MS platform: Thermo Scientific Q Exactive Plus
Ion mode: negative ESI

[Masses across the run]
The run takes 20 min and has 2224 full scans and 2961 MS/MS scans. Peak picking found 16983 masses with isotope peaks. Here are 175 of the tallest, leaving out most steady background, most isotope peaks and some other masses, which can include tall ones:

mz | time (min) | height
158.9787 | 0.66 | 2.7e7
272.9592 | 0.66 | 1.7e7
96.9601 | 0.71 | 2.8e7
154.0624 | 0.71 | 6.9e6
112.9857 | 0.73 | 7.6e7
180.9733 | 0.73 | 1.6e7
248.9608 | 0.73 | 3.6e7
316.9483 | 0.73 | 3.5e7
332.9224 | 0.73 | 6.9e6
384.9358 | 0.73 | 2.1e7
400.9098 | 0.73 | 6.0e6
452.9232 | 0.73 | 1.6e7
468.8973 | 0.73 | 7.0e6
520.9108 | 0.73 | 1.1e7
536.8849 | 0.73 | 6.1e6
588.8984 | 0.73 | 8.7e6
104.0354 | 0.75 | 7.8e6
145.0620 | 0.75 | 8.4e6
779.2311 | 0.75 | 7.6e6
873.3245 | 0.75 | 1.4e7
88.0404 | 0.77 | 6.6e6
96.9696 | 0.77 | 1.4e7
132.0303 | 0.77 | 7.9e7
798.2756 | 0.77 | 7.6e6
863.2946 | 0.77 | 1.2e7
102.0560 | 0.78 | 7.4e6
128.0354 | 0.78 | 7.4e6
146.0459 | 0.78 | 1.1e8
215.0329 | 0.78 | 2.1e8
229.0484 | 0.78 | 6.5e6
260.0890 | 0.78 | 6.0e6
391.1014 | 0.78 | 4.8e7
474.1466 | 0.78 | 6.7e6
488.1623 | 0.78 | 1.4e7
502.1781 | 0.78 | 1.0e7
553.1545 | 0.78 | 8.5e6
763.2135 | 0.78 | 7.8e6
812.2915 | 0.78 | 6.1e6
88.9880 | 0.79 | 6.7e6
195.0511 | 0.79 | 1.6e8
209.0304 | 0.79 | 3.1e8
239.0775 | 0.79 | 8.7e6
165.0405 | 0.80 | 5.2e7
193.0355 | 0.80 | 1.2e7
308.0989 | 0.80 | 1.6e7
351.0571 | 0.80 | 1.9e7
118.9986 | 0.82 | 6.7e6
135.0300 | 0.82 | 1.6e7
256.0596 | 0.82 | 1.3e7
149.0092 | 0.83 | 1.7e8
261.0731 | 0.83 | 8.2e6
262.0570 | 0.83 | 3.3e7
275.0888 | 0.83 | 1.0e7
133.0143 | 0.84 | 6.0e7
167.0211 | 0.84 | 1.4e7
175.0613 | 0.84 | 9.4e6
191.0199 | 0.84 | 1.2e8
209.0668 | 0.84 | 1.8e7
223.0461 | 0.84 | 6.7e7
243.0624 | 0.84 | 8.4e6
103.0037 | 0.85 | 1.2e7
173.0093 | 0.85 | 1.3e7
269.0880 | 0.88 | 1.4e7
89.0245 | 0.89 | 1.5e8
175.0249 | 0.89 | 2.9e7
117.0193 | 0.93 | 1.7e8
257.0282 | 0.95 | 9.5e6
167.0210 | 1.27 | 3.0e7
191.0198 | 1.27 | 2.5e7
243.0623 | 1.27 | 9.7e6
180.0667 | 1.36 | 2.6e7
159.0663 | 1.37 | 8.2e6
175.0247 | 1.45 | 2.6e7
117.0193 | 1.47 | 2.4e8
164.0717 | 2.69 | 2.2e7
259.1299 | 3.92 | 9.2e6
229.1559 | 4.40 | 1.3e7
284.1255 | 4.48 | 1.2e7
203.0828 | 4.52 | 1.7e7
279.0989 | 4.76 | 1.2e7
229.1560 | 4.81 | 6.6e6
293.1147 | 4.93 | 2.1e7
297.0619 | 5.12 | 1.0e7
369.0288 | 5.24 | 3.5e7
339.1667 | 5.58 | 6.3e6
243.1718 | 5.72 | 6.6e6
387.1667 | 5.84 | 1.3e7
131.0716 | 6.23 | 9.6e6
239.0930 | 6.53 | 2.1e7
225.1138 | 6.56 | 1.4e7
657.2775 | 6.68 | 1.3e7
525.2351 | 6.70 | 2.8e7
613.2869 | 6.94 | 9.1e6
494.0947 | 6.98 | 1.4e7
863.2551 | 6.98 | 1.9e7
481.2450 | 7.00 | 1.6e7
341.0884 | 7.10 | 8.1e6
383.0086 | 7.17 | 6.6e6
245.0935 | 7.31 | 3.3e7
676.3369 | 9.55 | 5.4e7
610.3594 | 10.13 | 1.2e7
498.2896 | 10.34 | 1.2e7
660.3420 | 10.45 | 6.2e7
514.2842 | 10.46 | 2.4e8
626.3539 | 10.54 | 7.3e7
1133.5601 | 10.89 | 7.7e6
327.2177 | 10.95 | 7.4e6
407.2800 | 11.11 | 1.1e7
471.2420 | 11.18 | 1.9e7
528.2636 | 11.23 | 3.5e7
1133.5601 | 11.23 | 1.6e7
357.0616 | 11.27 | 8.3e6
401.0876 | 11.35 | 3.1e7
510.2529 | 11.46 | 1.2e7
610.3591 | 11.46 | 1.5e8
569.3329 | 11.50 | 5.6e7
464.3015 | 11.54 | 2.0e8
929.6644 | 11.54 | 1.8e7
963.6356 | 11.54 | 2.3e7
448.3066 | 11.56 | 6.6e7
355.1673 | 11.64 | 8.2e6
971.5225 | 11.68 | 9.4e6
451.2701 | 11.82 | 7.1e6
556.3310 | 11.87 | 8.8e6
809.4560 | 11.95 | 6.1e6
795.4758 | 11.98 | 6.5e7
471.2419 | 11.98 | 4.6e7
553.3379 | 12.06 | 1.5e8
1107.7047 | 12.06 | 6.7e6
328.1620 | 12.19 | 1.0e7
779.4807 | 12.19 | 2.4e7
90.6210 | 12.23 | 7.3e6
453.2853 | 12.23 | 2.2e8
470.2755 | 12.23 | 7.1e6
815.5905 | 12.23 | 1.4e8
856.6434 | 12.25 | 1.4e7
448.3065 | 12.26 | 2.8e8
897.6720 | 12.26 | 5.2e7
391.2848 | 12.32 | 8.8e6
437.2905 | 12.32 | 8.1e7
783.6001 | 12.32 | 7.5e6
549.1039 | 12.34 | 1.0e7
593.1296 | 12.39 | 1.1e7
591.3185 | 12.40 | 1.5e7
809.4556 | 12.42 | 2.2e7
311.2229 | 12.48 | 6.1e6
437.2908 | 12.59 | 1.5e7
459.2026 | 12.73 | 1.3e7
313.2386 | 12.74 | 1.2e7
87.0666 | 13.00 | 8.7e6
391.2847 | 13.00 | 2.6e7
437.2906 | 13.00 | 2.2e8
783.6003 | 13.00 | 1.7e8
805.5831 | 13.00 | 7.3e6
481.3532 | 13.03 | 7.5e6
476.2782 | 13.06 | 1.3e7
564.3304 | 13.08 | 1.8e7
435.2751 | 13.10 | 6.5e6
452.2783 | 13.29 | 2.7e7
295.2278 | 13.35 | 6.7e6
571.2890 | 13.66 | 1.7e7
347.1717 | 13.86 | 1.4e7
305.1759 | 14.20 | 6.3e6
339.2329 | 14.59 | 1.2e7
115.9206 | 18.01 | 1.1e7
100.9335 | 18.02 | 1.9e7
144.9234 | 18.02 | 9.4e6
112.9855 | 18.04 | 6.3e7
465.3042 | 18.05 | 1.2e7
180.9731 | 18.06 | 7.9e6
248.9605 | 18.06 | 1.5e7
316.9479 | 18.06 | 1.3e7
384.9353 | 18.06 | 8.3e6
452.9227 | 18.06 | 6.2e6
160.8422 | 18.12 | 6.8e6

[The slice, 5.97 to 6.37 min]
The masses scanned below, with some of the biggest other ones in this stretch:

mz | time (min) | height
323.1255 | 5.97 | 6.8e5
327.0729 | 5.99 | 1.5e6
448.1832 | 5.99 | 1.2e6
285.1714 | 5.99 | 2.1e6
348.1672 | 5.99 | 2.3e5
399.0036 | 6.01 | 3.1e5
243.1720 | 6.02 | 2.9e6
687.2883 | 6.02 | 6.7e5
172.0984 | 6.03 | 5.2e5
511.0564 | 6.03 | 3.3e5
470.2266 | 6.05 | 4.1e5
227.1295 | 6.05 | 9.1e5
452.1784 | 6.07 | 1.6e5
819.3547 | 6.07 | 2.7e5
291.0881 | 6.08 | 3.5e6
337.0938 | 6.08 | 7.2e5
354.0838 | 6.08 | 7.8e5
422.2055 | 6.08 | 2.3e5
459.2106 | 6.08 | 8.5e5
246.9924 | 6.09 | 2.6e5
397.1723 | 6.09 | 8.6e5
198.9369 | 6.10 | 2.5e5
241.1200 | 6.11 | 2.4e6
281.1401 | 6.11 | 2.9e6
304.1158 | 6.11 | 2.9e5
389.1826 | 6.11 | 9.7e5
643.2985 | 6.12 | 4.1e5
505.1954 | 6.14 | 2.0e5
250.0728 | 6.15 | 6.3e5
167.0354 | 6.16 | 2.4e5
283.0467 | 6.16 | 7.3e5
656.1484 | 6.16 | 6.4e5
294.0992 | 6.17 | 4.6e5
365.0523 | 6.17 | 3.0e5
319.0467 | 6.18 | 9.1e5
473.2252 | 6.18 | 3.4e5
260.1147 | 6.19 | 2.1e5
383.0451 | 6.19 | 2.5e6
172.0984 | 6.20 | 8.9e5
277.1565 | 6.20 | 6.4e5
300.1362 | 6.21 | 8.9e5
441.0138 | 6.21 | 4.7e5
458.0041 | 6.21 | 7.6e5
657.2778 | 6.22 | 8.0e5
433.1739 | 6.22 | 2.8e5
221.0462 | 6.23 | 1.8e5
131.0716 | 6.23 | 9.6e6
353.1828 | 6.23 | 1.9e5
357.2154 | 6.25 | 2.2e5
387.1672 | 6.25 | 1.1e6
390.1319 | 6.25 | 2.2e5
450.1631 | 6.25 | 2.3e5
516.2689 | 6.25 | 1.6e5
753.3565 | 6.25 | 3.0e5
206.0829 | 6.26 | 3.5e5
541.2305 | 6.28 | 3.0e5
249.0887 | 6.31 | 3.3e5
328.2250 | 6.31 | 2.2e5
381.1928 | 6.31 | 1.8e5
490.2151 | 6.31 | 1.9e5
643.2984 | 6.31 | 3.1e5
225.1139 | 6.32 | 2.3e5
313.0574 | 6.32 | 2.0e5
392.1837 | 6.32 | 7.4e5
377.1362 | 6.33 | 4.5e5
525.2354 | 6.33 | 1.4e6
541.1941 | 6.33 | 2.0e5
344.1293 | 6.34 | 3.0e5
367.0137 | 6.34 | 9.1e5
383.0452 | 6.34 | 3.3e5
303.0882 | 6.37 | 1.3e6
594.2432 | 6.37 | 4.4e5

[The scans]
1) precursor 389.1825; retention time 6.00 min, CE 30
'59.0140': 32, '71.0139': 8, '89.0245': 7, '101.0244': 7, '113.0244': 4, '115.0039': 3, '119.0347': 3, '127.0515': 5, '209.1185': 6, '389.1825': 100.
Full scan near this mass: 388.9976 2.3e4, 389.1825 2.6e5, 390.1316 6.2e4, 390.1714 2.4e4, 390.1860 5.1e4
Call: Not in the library, but it fragments like 12:4+3O fatty acyl hexoside (O=C(O)CC1CCC(=O)C1CC=CCCOC1OC(CO)C(O)C(O)C1O) offset by +2.0157 = +H2. (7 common, 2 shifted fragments) Ion C18H29O9-, neutral C18H30O9. The scaffold is a hypothesis.
Peaks:
- 389.1825 = precursor
- 209.1185 = C12H17O3-
- 119.0347 = C4H7O4-
- 113.0244 = C5H5O3-
- 101.0244 = C4H5O3-
- 89.0245 = C3H5O3-
- 71.0139 = C3H3O2-
- 59.0140 = C2H3O2-

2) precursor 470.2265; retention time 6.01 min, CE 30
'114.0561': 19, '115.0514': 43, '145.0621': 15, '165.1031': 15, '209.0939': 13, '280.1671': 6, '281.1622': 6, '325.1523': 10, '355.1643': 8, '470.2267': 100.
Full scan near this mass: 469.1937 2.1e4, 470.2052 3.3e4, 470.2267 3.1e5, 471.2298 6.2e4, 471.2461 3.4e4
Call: Fragments with one fitting formula: 165.1031 C9H13N2O-, 145.0621 C5H9N2O3-, 115.0514 C4H7N2O2-, 114.0561 C5H8NO2-. Tentative formulas, best first: C18H37N3O9P- 0.43; C20H32N5O8- 0.27. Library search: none.

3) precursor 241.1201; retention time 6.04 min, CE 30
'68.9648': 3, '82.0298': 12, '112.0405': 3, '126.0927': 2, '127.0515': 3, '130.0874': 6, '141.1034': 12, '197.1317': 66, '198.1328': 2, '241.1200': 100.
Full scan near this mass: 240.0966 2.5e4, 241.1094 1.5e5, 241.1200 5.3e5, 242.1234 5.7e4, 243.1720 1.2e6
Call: Fragments with one fitting formula: 141.1034 C7H13N2O-, 130.0874 C6H12NO2-, 82.0298 C4H4NO-. No formula scored well. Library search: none.

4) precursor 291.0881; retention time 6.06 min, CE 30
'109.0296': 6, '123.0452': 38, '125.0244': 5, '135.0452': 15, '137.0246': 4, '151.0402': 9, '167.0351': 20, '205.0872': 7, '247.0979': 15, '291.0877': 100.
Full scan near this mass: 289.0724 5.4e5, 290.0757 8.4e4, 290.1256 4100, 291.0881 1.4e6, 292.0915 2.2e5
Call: [M-H]- of C15H16O6; a weak lead is Oc1cc(O)c(CC(O)Cc2ccc(O)c(O)c2)c(O)c1 or something close to it.
Structure candidates for C15H16O6 [M-H]-, most likely first:
- Oc1cc(O)c(CC(O)Cc2ccc(O)c(O)c2)c(O)c1, p=0.32
- OC1=CCC(C2Oc3cc(O)cc(O)c3CC2O)C=C1O, p=0.06
- Oc1cc(O)cc(CC(O)Cc2c(O)cc(O)cc2O)c1, p=0.03
- something else, p=0.59
Peaks:
- 291.0877 = precursor
- 247.0979 = C14H15O4- (CO2 lost)
- 205.0872 = C12H13O3- (C3H2O3 lost)
- 167.0351 = C8H7O4-
- 151.0402 = C8H7O3-
- 137.0246 = C7H5O3-
- 135.0452 = C8H7O2-
- 125.0244 = C6H5O3-
- 123.0452 = C7H7O2-
- 109.0296 = C6H5O2-

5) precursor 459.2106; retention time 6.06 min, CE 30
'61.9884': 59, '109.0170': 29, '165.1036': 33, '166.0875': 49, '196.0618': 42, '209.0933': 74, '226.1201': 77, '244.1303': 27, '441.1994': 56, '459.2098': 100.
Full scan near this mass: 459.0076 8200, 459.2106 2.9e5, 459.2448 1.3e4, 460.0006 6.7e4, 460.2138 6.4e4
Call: Losses from the precursor: H2O to 441.1994. Fragments with one fitting formula: 166.0875 C9H12NO2-, 165.1036 C9H13N2O-. No formula scored well. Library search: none.

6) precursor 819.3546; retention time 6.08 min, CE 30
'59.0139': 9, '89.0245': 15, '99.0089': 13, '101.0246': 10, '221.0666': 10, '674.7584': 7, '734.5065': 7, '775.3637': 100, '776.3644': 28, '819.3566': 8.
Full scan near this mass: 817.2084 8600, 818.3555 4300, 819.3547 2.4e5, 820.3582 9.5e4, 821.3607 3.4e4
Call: Losses from the precursor: CO2 to 775.3637. Fragments with one fitting formula: 101.0246 C4H5O3-, 99.0089 C4H3O3-, 89.0245 C3H5O3-, 59.0139 C2H3O2-. No formula scored well. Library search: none.

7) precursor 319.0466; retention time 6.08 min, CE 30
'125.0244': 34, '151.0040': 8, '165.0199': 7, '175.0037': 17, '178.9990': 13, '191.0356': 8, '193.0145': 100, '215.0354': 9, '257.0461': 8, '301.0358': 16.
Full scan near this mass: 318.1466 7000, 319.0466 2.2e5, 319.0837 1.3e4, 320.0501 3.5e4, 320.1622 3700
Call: The ion is C15H11O8-.
Peaks:
- 301.0358 = C15H9O7- (H2O lost)
- 257.0461 = C14H9O5- (CH2O3 lost)
- 215.0354 = C12H7O4-
- 193.0145 = C9H5O5-
- 191.0356 = C10H7O4-
- 165.0199 = C8H5O4-
- 125.0244 = C6H5O3-

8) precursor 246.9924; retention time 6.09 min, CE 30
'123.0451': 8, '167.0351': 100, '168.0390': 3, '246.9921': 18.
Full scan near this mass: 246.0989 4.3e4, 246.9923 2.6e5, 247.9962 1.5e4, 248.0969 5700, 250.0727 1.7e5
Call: Likely vanillic acid sulfateacid lactone, COc1cc(C(=O)O)ccc1OS(=O)(=O)O or a close isomer (C8H8O7S, [M-H]-). Likely class: Benzene and substituted derivatives.
Structure candidates for C8H8O7S [M-H]-, most likely first:
- vanillic acid sulfateacid lactone, COc1cc(C(=O)O)ccc1OS(=O)(=O)O, p=0.23
- 4-methoxy-3-(sulfooxy)benzoic acid, COc1ccc(C(=O)O)cc1OS(=O)(=O)O, p=0.10
- something else, p=0.67
Peaks:
- 246.9921 = precursor
- 167.0351 = C8H7O4- (SO3 lost)
- 123.0451 = C7H7O2-

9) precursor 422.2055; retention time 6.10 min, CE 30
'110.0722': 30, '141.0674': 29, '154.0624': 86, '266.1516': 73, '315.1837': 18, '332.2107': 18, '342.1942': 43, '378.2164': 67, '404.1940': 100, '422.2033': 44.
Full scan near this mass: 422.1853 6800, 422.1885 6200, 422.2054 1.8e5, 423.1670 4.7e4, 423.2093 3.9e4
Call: Ion formula probably C19H28N5O6-.
Peaks:
- 422.2033 = precursor
- 404.1940 = C19H26N5O5- (H2O lost)
- 342.1942 = C18H24N5O2- (CH4O4 lost)
- 315.1837 = C17H23N4O2-
- 266.1516 = C13H20N3O3-
- 154.0624 = C6H8N3O2-
- 141.0674 = C6H9N2O2-
- 110.0722 = C5H8N3-

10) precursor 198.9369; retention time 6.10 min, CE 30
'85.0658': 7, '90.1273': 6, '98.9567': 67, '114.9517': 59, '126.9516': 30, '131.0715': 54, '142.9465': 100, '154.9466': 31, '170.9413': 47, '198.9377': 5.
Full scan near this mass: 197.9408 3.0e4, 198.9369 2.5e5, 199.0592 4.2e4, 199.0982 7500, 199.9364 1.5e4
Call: Reads as inorganic or metal-containing ion.

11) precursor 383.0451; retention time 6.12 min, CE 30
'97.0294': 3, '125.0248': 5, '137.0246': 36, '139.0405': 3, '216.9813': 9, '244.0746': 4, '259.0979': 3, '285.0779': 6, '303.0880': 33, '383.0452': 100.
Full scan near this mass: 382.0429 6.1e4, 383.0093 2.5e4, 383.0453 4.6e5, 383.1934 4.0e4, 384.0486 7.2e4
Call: [M-H]- of C16H16O9S; a weak lead is 3'-Methylepicatechin-4'-sulfate, COc1cc(C2Oc3cc(O)cc(O)c3CC2O)ccc1OS(=O)(=O)O or something close to it. Likely class: Flavonoids.
Peaks:
- 383.0452 = precursor
- 303.0880 = C16H15O6- (SO3 lost)
- 285.0779 = C16H13O5- (H2O4S lost)
- 259.0979 = C15H15O4-
- 216.9813 = C7H5O6S-
- 139.0405 = C7H7O3-
- 137.0246 = C7H5O3-
- 125.0248 = C6H5O3-
- 97.0294 = C5H5O2-

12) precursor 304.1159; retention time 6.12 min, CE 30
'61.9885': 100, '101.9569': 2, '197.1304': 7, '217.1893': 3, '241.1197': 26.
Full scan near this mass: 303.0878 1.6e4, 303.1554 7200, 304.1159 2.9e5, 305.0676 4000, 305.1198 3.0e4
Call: Ion formula probably C11H18N3O7-. Likely class: Carboxylic acids and derivatives.
Peaks:
- 197.1304 = C10H17N2O2-

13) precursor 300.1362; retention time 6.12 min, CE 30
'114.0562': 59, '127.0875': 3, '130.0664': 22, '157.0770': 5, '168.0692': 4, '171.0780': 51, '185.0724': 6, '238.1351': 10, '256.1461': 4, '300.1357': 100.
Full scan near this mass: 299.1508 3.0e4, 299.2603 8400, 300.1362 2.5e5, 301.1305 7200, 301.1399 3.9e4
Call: Likely trp-pro, NC(Cc1c[nH]c2ccccc12)C(=O)N1CCCC1C(=O)O or a close isomer (C16H19N3O3, [M-H]-). Likely class: Carboxylic acids and derivatives.
Peaks:
- 300.1357 = precursor
- 256.1461 = C15H18N3O- (CO2 lost)
- 238.1351 = C15H16N3- (CH2O3 lost)
- 185.0724 = C11H9N2O-
- 171.0780 = C7H11N2O3-
- 157.0770 = C10H9N2-
- 130.0664 = C9H8N-
- 127.0875 = C6H11N2O-
- 114.0562 = C5H8NO2-

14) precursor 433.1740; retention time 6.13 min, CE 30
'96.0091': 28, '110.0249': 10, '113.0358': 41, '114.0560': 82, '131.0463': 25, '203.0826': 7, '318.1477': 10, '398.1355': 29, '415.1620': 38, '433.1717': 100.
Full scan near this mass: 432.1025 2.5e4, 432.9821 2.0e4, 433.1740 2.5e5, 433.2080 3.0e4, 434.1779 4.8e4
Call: Ion formula probably C20H25N4O7-.
Peaks:
- 433.1717 = precursor
- 415.1620 = C20H23N4O6- (H2O lost)
- 398.1355 = C20H20N3O6- (H2O + NH3 lost)
- 203.0826 = C11H11N2O2-
- 131.0463 = C4H7N2O3-
- 114.0560 = C5H8NO2-
- 113.0358 = C4H5N2O2-
- 110.0249 = C5H4NO2-
- 96.0091 = C4H2NO2-

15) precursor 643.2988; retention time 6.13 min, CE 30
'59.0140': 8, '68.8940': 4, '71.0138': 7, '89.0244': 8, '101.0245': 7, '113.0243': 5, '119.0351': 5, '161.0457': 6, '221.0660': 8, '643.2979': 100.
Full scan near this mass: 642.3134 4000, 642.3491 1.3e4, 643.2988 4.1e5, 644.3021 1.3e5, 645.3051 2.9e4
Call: C31H47O14-; most likely C31H48O14 as [M-H]-. No structure assigned.
Peaks:
- 643.2979 = precursor
- 221.0660 = C8H13O7-
- 161.0457 = C6H9O5-
- 119.0351 = C4H7O4-
- 113.0243 = C5H5O3-
- 101.0245 = C4H5O3-
- 89.0244 = C3H5O3-
- 71.0138 = C3H3O2-
- 59.0140 = C2H3O2-

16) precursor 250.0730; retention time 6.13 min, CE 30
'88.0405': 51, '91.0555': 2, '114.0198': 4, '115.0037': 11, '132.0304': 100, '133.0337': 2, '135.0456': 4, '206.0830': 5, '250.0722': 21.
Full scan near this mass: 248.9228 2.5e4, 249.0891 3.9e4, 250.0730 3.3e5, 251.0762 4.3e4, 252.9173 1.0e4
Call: Likely Phenylacetylaspartic acid, O=C(O)CC(NC(=O)Cc1ccccc1)C(=O)O (C12H13NO5, [M-H]-). Likely class: Carboxylic acids and derivatives.
Structure candidates for C12H13NO5 [M-H]-, most likely first:
- Phenylacetylaspartic acid, O=C(O)CC(NC(=O)Cc1ccccc1)C(=O)O, p=0.85
- something else, p=0.15
Peaks:
- 250.0722 = precursor
- 206.0830 = C11H12NO3- (CO2 lost)
- 132.0304 = C4H6NO4- (*NC(CC(=O)O)C(=O)O)
- 115.0037 = C4H3O4- (*C(CC(=O)O)C(=O)O)
- 88.0405 = C3H6NO2-

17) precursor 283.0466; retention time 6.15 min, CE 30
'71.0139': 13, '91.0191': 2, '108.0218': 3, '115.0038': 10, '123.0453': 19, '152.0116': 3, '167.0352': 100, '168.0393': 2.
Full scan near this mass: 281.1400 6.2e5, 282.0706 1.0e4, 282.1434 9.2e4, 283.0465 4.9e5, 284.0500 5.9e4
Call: C12H11O8-; most likely C12H12O8 as [M-H]-. No structure assigned.
Structure candidates for C12H12O8 [M-H]-, most likely first:
- COc1cc(C(=O)OC(CC(=O)O)C(=O)O)ccc1O (in silico), p=0.21
- something else, p=0.79
Peaks:
- 167.0352 = C8H7O4-
- 123.0453 = C7H7O2-
- 115.0038 = C4H3O4-
- 71.0139 = C3H3O2-

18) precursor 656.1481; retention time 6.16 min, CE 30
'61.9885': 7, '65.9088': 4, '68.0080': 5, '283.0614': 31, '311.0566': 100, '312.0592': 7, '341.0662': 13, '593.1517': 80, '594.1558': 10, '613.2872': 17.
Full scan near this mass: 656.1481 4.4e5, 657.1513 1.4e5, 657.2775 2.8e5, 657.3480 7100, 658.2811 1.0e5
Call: Tentative formulas, best first: C38H27NO8P- 0.17. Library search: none.

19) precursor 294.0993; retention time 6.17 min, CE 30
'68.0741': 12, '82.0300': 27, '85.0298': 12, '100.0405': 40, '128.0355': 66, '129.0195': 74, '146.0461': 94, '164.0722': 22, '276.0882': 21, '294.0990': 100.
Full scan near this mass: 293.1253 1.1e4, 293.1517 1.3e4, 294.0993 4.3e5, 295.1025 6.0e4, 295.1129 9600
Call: The ion is C14H16NO6-.
Peaks:
- 294.0990 = precursor
- 276.0882 = C14H14NO5- (H2O lost)
- 164.0722 = C9H10NO2-
- 146.0461 = C5H8NO4-
- 129.0195 = C5H5O4-
- 128.0355 = C5H6NO3-
- 100.0405 = C4H6NO2-
- 85.0298 = C4H5O2-
- 82.0300 = C4H4NO-

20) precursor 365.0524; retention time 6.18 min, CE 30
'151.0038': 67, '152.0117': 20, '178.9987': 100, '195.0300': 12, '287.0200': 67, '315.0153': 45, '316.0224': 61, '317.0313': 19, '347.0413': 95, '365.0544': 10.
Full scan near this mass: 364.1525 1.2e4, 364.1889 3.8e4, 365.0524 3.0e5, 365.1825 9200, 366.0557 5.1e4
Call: The ion is C16H13O10-.
Peaks:
- 365.0544 = precursor
- 347.0413 = C16H11O9- (H2O lost)
- 317.0313 = C15H9O8- (CH4O2 lost)
- 316.0224 = C15H8O8-•
- 195.0300 = C9H7O5-
- 152.0117 = C7H4O4-•

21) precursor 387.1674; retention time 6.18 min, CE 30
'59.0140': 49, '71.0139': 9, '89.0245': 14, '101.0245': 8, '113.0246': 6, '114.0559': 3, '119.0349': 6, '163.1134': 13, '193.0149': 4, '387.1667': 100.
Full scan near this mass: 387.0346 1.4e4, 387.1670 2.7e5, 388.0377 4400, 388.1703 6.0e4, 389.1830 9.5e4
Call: Appears at about the same time as scan 14, and together they fit one molecule, C19H24N4O5, as [M+HCOO]- there and [M-H]- here. Going by this scan only: C18H27O9-; most likely C18H28O9 as [M-H]-. No structure assigned. Likely class: Fatty Acyls.
Peaks:
- 387.1667 = precursor
- 193.0149 = C9H5O5-
- 163.1134 = C11H15O-
- 119.0349 = C4H7O4-
- 113.0246 = C5H5O3-
- 101.0245 = C4H5O3-
- 89.0245 = C3H5O3-
- 71.0139 = C3H3O2-
- 59.0140 = C2H3O2-

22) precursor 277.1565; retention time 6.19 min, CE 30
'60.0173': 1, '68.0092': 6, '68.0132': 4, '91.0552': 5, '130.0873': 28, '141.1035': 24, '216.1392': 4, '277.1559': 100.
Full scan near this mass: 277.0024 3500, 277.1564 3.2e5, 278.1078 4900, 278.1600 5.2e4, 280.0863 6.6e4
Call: [M-H]- of C15H22N2O3; a weak lead is H-Phe-Leu-OH, CC(C)CC(NC(=O)C(N)Cc1ccccc1)C(=O)O or something close to it. Likely class: Carboxylic acids and derivatives.
Structure candidates for C15H22N2O3 [M-H]-, most likely first:
- H-Phe-Leu-OH, CC(C)CC(NC(=O)C(N)Cc1ccccc1)C(=O)O, p=0.09
- Phenylalanylisoleucine, CCC(C)C(NC(=O)C(N)Cc1ccccc1)C(=O)O, p=0.09
- something else, p=0.82
Peaks:
- 277.1559 = precursor
- 216.1392 = C14H18NO- (CH3NO2 lost)
- 141.1035 = C7H13N2O-
- 130.0873 = C6H12NO2-
- 91.0552 = C7H7-
- 68.0132 = C3H2NO-

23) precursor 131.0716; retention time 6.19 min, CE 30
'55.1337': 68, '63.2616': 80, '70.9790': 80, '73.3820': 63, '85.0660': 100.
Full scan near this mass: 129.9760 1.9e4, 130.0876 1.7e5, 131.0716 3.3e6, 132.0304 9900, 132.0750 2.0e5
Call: The ion is C6H11O3-. A better scan would help confirm this. Some main peaks are unassigned, so the spectrum may be mixed.

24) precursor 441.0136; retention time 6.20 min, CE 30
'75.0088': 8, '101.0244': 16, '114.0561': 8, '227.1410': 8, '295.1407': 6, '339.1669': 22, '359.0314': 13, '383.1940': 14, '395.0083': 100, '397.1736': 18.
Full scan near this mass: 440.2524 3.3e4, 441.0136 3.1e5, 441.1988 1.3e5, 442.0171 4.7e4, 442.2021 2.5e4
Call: The ion is C13H20Cl3O10-. Likely class: Organooxygen compounds.
Peaks:
- 395.0083 = C12H18Cl3O8- (CH2O2 lost)
- 359.0314 = C12H17Cl2O8- (CH3ClO2 lost)
- 101.0244 = C4H5O3-
- 75.0088 = C2H3O3-

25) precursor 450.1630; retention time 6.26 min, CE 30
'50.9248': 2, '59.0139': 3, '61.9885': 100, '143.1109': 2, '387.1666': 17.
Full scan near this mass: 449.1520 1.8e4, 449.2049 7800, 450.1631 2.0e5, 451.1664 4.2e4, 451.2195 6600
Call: Elutes with scan 21, and together they fit one molecule, C18H28O9, as [M-H]- there and [M+NO3]- here. Without that clue: Tentative formulas, best first: C18H28NO12- 0.67. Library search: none.

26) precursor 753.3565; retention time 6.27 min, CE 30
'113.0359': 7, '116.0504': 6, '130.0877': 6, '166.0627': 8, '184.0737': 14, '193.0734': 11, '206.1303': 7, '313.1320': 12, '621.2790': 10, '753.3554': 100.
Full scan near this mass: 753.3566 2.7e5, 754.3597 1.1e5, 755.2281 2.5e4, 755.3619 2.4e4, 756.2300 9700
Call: Fragments with one fitting formula: 130.0877 C6H12NO2-, 116.0504 C8H6N-, 113.0359 C4H5N2O2-. No formula scored well. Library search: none.

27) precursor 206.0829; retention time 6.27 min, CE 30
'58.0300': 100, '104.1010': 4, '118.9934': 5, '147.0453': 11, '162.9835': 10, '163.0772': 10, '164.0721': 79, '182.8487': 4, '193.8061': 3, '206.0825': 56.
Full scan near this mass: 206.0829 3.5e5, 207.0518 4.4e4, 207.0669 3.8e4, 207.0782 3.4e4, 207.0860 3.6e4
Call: C11H12NO3-; most likely C11H13NO3 as [M-H]-. No structure assigned.
Structure candidates for C11H13NO3 [M-H]-, most likely first:
- 3-acetamido-3-phenylpropanoic acid, CC(=O)NC(CC(=O)O)c1ccccc1, p=0.19
- N-acetylphenylalanine, CC(=O)NC(Cc1ccccc1)C(=O)O, p=0.07
- something else, p=0.74
Peaks:
- 206.0825 = precursor
- 164.0721 = C9H10NO2- (C2H2O lost)
- 163.0772 = C10H11O2- (HNCO lost)
- 147.0453 = C9H7O2- (C2H5NO lost)
- 58.0300 = C2H4NO-

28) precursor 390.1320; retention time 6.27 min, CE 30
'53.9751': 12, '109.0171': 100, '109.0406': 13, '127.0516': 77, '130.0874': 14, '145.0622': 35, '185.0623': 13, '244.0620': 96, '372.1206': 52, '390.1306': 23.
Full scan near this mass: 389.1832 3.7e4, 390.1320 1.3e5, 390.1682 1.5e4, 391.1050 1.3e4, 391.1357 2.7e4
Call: Losses from the precursor: H2O to 372.1206. Fragments with one fitting formula: 145.0622 C5H9N2O3-, 130.0874 C6H12NO2-, 127.0516 C5H7N2O2-, 109.0406 C5H5N2O-. Tentative formulas, best first: C19H16N7O3- 0.10. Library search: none.

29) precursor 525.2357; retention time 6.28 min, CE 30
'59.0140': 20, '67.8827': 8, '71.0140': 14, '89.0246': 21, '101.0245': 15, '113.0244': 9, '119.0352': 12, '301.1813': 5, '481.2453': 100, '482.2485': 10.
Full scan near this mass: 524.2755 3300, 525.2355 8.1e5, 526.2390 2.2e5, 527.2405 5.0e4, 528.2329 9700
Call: C26H37O11-; most likely C26H38O11 as [M-H]-. No structure assigned.
Structure candidates for C26H38O11 [M-H]-, most likely first:
- C=C1C2CCC3C4(C)CC(OC5OC(CO)C(O)C(O)C5O)CC(C(=O)O)(C(=O)O)C4CCC3(C2)C1O, p=0.17
- something else, p=0.83
Peaks:
- 481.2453 = C25H37O9- (CO2 lost)
- 301.1813 = C19H25O3-
- 119.0352 = C4H7O4-
- 113.0244 = C5H5O3-
- 101.0245 = C4H5O3-
- 89.0246 = C3H5O3-
- 71.0140 = C3H3O2-
- 59.0140 = C2H3O2-

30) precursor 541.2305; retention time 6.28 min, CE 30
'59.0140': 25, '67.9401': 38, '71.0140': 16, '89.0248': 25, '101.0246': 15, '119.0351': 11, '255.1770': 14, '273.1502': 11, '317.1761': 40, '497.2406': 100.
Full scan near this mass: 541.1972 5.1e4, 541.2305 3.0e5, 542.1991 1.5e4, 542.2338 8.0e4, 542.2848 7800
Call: C26H37O12-; most likely C26H38O12 as [M-H]-. No structure assigned.
Peaks:
- 497.2406 = C25H37O10- (CO2 lost)
- 317.1761 = C19H25O4-
- 273.1502 = C17H21O3-
- 119.0351 = C4H7O4-
- 101.0246 = C4H5O3-
- 89.0248 = C3H5O3-
- 71.0140 = C3H3O2-
- 59.0140 = C2H3O2-

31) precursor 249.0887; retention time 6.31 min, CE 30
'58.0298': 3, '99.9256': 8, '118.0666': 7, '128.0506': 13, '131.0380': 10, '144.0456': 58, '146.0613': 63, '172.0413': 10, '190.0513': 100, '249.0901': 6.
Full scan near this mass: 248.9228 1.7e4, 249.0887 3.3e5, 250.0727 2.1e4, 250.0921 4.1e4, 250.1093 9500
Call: Likely 2-acetamido-4-(2-aminophenyl)-4-oxobutanoic acid, CC(=O)NC(CC(=O)c1ccccc1N)C(=O)O (C12H14N2O4, [M-H]-). Likely class: Organooxygen compounds.
Structure candidates for C12H14N2O4 [M-H]-, most likely first:
- 2-acetamido-4-(2-aminophenyl)-4-oxobutanoic acid, CC(=O)NC(CC(=O)c1ccccc1N)C(=O)O, p=0.83
- something else, p=0.17
Peaks:
- 249.0901 = precursor
- 190.0513 = C10H8NO3- (*C(CC(=O)c1ccccc1N)C(=O)O)
- 172.0413 = C10H6NO2- (C2H7NO2 lost)
- 146.0613 = C9H8NO-
- 144.0456 = C9H6NO-
- 128.0506 = C9H6N-
- 118.0666 = C8H8N-

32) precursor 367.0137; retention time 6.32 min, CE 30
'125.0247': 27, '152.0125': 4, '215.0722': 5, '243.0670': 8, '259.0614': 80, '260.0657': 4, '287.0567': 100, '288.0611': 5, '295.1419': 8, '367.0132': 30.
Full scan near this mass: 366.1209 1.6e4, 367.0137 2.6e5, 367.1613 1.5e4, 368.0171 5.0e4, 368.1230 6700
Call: C15H11O9S-; most likely C15H12O9S as [M-H]-. No structure assigned.
Peaks:
- 367.0132 = precursor
- 287.0567 = C15H11O6- (SO3 lost)
- 259.0614 = C14H11O5-
- 243.0670 = C14H11O4-
- 215.0722 = C13H11O3-
- 125.0247 = C6H5O3-

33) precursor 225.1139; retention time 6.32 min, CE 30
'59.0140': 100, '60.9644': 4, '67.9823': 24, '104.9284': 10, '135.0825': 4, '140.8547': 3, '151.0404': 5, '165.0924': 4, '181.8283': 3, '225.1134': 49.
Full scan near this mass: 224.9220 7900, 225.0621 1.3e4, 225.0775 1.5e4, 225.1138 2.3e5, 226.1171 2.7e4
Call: The ion is C12H17O4-. A better scan would help confirm this.
Structure candidates for C12H18O4 [M-H]-, most likely first:
- 12-hydroxyjasmonic acid, O=C(O)CC1CCC(=O)C1CC=CCCO, p=0.09
- 4'-hydroxyjasmonic acid, CC(O)C=CCC1C(=O)CCC1CC(=O)O, p=0.03
- 2-(2,5-dihydroxy-2-adamantyl)acetic acid, O=C(O)CC1(O)C2CC3CC1CC(O)(C3)C2, p=0.03
- something else, p=0.85
Peaks:
- 225.1134 = precursor
- 151.0404 = C8H7O3- (C4H10O lost)
- 59.0140 = C2H3O2-

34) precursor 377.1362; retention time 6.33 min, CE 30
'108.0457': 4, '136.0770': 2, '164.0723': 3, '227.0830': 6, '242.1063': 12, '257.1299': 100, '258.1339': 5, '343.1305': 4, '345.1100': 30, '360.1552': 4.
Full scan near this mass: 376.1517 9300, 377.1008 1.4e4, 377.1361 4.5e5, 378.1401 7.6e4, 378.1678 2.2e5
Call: Ion formula probably C18H21N2O7-.
Peaks:
- 345.1100 = C17H17N2O6- (CH4O lost)
- 257.1299 = C15H17N2O2-
- 242.1063 = C14H14N2O2-•
- 227.0830 = C13H11N2O2-

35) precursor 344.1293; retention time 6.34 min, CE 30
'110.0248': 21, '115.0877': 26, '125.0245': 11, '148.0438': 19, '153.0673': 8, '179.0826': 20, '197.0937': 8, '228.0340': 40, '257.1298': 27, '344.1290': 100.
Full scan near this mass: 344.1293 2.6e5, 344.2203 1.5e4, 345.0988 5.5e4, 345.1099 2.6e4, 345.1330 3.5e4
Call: Fragments with one fitting formula: 153.0673 C7H9N2O2-, 125.0245 C6H5O3-, 115.0877 C5H11N2O-, 110.0248 C5H4NO2-. No formula scored well. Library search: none.

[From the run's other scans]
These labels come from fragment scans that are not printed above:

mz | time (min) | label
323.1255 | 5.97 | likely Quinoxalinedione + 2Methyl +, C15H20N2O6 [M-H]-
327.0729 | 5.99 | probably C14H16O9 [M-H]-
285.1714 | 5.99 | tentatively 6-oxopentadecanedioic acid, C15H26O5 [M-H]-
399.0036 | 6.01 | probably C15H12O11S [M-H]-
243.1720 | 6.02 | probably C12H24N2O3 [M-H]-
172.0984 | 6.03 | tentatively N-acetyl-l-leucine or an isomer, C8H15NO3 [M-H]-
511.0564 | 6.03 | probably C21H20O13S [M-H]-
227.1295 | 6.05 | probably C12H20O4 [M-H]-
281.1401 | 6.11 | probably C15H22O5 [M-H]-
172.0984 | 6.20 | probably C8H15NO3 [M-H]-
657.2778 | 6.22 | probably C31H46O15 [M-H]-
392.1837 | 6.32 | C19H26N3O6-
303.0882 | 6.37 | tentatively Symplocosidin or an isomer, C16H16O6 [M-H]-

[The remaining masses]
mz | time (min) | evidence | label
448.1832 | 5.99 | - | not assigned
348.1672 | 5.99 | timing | probably [M+NO3]- of the molecule that gives 285.1714 (tentatively 6-oxopentadecanedioic acid)
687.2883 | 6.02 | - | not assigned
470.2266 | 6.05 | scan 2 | not assigned
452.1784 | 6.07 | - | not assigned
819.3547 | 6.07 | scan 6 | not assigned
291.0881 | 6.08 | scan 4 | tentatively Oc1cc(O)c(CC(O)Cc2ccc(O)c(O)c2)c(O)c1 or an isomer, C15H16O6 [M-H]-
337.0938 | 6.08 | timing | probably [M+HCOO]- of the molecule that gives 291.0881 (tentatively Oc1cc(O)c(CC(O)Cc2ccc(O)c(O)c2)c(O)c1 or an isomer)
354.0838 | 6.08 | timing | probably [M+NO3]- of the molecule that gives 291.0881 (tentatively Oc1cc(O)c(CC(O)Cc2ccc(O)c(O)c2)c(O)c1 or an isomer)
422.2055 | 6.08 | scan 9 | tentatively C19H28N5O6-
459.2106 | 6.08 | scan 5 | not assigned
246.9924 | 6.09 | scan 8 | likely vanillic acid sulfateacid lactone or an isomer, C8H8O7S [M-H]-
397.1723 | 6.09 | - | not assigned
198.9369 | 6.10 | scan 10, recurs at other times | probably an inorganic or metal-containing ion (perhaps background, or a peak's tail)
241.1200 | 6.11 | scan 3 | not assigned
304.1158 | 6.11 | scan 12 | tentatively C11H18N3O7-
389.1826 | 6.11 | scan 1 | C18H29O9-
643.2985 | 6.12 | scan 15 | probably C31H48O14 [M-H]-
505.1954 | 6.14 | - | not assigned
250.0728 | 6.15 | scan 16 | likely Phenylacetylaspartic acid, C12H13NO5 [M-H]-
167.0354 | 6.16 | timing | probably an in-source fragment of the molecule that gives 283.0467 (C12H12O8)
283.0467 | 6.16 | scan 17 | probably C12H12O8 [M-H]-
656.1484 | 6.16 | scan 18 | not assigned
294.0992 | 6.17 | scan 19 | C14H16NO6-
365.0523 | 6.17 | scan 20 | C16H13O10-
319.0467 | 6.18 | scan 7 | C15H11O8-
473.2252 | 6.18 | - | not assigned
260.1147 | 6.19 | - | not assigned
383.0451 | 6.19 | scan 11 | tentatively 3'-Methylepicatechin-4'-sulfate or an isomer, C16H16O9S [M-H]-
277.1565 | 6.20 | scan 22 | tentatively H-Phe-Leu-OH or an isomer, C15H22N2O3 [M-H]-
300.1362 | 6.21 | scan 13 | likely trp-pro or an isomer, C16H19N3O3 [M-H]-
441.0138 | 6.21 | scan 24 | C13H20Cl3O10-
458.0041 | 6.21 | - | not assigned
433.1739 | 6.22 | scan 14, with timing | tentatively C20H25N4O7-, though it may just be [M+HCOO]- of the molecule that gives 387.1672 (C18H28O9)
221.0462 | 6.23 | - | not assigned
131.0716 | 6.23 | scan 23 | probably C6H11O3- (the spectrum may be mixed)
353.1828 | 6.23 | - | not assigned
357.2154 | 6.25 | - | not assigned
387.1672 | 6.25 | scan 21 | probably C18H28O9 [M-H]-
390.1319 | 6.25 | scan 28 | not assigned
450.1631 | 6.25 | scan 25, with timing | probably [M+NO3]- of the molecule that gives 387.1672 (C18H28O9)
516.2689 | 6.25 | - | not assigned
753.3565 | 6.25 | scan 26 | not assigned
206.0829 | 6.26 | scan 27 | probably C11H13NO3 [M-H]-
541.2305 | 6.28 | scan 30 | probably C26H38O12 [M-H]-
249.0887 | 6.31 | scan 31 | likely 2-acetamido-4-(2-aminophenyl)-4-oxobutanoic acid, C12H14N2O4 [M-H]-
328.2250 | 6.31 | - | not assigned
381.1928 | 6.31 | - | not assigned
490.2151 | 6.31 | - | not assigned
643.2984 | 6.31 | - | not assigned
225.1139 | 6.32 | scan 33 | probably C12H17O4-
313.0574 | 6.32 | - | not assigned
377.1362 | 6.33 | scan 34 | tentatively C18H21N2O7-
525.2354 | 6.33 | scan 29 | probably C26H38O11 [M-H]-
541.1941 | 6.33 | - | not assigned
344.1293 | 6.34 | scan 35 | not assigned
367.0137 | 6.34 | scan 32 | probably C15H12O9S [M-H]-
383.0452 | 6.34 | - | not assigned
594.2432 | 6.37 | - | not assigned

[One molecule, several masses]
- At 5.99 min, 2 masses probably come from one molecule, tentatively 6-oxopentadecanedioic acid (C15H26O5): 285.1714 [M-H]- and 348.1672 [M+NO3]-.
- At 6.08 min, 3 masses probably come from one molecule, tentatively Oc1cc(O)c(CC(O)Cc2ccc(O)c(O)c2)c(O)c1 or an isomer (C15H16O6): 291.0881 [M-H]-, 337.0938 [M+HCOO]- and 354.0838 [M+NO3]-.
- At 6.16 min, 2 masses probably come from one molecule, C12H12O8: 283.0467 [M-H]- and 167.0354 fragment.
- At 6.25 min, 2 masses probably come from one molecule, C18H28O9: 387.1672 [M-H]- and 450.1631 [M+NO3]-.